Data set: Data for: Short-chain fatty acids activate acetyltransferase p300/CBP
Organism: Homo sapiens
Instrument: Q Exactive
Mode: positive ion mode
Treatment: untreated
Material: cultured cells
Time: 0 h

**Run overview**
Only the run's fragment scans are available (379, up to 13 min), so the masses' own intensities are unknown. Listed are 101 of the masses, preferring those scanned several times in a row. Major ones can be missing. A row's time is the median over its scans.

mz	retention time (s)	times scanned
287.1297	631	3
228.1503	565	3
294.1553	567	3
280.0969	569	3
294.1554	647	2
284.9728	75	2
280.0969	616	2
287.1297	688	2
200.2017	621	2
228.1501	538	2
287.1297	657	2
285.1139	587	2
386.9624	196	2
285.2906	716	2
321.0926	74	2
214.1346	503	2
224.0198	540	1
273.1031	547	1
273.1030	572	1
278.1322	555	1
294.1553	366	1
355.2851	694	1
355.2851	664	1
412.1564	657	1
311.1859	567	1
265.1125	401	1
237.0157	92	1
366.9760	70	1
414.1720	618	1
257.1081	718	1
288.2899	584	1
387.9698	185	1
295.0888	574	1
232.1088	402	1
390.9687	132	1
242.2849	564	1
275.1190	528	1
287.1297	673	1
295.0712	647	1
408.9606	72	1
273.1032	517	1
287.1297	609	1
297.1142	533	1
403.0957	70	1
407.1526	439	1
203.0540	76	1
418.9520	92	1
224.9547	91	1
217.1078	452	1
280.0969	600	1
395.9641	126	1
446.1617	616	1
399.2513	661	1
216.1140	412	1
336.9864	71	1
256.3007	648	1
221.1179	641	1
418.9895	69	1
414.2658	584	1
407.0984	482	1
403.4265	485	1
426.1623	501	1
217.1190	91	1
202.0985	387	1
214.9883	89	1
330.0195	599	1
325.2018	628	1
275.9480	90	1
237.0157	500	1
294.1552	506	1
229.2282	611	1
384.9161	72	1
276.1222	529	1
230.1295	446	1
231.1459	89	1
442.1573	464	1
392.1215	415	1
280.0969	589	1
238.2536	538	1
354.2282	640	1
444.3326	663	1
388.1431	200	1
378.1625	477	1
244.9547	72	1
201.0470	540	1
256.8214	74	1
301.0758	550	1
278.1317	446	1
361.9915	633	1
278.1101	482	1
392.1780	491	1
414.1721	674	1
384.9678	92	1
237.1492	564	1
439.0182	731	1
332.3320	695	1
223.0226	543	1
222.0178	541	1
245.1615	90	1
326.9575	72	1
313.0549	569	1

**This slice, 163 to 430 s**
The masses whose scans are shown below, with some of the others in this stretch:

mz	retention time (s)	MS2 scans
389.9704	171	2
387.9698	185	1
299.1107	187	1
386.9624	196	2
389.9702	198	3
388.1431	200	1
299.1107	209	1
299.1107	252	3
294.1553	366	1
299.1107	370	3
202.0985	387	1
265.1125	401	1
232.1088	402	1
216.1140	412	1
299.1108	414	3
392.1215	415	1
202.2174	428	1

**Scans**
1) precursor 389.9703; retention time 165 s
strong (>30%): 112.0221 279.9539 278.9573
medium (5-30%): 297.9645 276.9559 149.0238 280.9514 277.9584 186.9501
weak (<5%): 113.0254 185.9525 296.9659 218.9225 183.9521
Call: Reads as inorganic or metal-containing ion.

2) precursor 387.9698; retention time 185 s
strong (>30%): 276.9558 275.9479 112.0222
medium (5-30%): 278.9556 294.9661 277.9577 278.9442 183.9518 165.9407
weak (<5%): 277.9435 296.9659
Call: Reads as inorganic or metal-containing ion.

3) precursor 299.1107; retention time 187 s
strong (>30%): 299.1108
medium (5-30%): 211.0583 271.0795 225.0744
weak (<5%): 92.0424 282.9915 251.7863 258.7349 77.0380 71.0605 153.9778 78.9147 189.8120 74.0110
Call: Tentatively Triethyl citrate, CCOC(=O)CC(O)(CC(=O)OCC)C(=O)OCC (C12H20O7, [M+Na]+). Class: Carboxylic acids and derivatives. A better scan would help confirm this.
Candidates for C12H20O7 [M+Na]+, with the chance of each: Triethyl citrate, CCOC(=O)CC(O)(CC(=O)OCC)C(=O)OCC, p=64%; something else, p=36%
Fragment ions: 77.0380 = C6H5+; 211.0583 = C8H12NaO5+; 225.0744 = C9H14NaO5+; 271.0795 = C10H16NaO7+; 299.1108 = C12H20NaO7+ (precursor)

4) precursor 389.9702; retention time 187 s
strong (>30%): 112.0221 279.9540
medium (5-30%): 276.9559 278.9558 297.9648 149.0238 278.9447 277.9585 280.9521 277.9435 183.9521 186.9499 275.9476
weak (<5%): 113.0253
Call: Reads as inorganic or metal-containing ion.

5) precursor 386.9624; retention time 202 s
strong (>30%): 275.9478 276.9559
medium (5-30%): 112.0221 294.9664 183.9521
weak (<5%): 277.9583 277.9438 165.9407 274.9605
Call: Reads as inorganic or metal-containing ion.

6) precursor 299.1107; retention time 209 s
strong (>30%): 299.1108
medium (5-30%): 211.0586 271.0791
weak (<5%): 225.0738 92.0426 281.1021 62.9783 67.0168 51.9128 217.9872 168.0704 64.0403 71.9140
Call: Tentatively Triethyl citrate, CCOC(=O)CC(O)(CC(=O)OCC)C(=O)OCC (C12H20O7, [M+Na]+). A better scan would help confirm this.
Candidates for C12H20O7 [M+Na]+, with the chance of each: Triethyl citrate, CCOC(=O)CC(O)(CC(=O)OCC)C(=O)OCC, p=57%; something else, p=43%
Fragment ions: 211.0586 = C8H12NaO5+; 225.0738 = C9H14NaO5+; 271.0791 = C10H16NaO7+; 299.1108 = C12H20NaO7+ (precursor)

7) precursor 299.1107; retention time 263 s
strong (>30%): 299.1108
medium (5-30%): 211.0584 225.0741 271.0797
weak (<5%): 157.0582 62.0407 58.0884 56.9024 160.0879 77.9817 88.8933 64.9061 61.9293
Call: Tentatively Triethyl citrate, CCOC(=O)CC(O)(CC(=O)OCC)C(=O)OCC (C12H20O7, [M+Na]+). A better scan would help confirm this.
Candidates for C12H20O7 [M+Na]+, with the chance of each: Triethyl citrate, CCOC(=O)CC(O)(CC(=O)OCC)C(=O)OCC, p=59%; something else, p=41%
Fragment ions: 211.0584 = C8H12NaO5+; 225.0741 = C9H14NaO5+; 271.0797 = C10H16NaO7+; 299.1108 = C12H20NaO7+ (precursor)

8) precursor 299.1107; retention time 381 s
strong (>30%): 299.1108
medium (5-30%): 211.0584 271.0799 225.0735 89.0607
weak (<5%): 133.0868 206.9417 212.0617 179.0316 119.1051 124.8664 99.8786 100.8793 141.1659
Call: Tentatively Triethyl citrate, CCOC(=O)CC(O)(CC(=O)OCC)C(=O)OCC (C12H20O7, [M+Na]+).
Candidates for C12H20O7 [M+Na]+, with the chance of each: Triethyl citrate, CCOC(=O)CC(O)(CC(=O)OCC)C(=O)OCC, p=52%; something else, p=48%
Fragment ions: 89.0607 = C4H9O2+; 133.0868 = C6H13O3+; 179.0316 = C7H8NaO4+; 211.0584 = C8H12NaO5+; 225.0735 = C9H14NaO5+; 271.0799 = C10H16NaO7+; 299.1108 = C12H20NaO7+ (precursor)

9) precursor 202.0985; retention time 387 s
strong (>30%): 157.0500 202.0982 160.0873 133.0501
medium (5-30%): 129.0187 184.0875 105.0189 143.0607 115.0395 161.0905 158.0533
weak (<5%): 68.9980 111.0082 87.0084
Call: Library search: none. No formula scored well. Mass differences fit H2O to 184.0875, C2H2O to 160.0873. Low-mass fragments fit 160.0873 C9H10N3+, 143.0607 C9H7N2+.

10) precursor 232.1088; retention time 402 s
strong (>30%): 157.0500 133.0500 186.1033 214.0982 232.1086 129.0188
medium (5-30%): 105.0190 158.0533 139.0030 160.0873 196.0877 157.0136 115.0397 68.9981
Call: Ion C12H14N3O2+, likely [M+H]+ of C12H13N3O2; structure open. Some main peaks are unassigned, so the spectrum may be mixed.

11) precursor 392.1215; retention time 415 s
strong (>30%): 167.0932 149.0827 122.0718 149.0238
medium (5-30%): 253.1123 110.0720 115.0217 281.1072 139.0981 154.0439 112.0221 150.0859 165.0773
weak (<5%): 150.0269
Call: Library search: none. Candidate ion formulas, none certain: C16H18N5O7+, score 0.19. Low-mass fragments fit 167.0932 C7H11N4O+, 165.0773 C7H9N4O+, 149.0827 C7H9N4+, 139.0981 C6H11N4+, 122.0718 C6H8N3+, 110.0720 C5H8N3+. Often a marker: 110.0720 (histidine immonium); isomers are possible.

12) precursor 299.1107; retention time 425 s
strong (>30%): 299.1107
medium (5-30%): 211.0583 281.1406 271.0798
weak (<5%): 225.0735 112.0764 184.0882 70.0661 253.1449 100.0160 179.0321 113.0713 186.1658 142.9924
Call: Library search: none. No formula scored well. Mass differences fit C2H4 to 271.0798. Low-mass fragments fit 113.0713 C5H9N2O+, 112.0764 C6H10NO+.

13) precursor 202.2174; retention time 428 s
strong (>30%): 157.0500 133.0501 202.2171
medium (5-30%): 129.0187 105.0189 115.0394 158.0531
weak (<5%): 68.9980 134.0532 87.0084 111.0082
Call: Tentative composition C12H28NO+. The call may need more than this one scan. Some main peaks are unassigned, so the spectrum may be mixed.

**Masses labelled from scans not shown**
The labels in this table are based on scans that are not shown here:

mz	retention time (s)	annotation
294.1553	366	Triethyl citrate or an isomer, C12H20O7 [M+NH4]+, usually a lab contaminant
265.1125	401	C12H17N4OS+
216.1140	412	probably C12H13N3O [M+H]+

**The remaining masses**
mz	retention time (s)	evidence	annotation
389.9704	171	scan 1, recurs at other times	probably an inorganic or metal-containing ion (perhaps background, or a peak's tail)
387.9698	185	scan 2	probably an inorganic or metal-containing ion
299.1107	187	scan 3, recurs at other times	tentatively Triethyl citrate, C12H20O7 [M+Na]+, usually a lab contaminant (perhaps background, or a peak's tail)
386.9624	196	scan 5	probably an inorganic or metal-containing ion
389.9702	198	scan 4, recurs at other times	probably an inorganic or metal-containing ion (perhaps background, or a peak's tail)
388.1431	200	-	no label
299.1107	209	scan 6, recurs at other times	tentatively Triethyl citrate, C12H20O7 [M+Na]+, usually a lab contaminant (perhaps background, or a peak's tail)
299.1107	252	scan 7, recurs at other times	tentatively Triethyl citrate, C12H20O7 [M+Na]+, usually a lab contaminant (perhaps background, or a peak's tail)
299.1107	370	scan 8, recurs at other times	tentatively Triethyl citrate, C12H20O7 [M+Na]+, usually a lab contaminant (perhaps background, or a peak's tail)
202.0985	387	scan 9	no label
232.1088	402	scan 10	probably C12H13N3O2 [M+H]+ (the spectrum may be mixed)
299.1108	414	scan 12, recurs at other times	no label (perhaps background, or a peak's tail)
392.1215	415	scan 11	no label
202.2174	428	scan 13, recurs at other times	tentatively C12H28NO+ (the spectrum may be mixed) (perhaps background, or a peak's tail)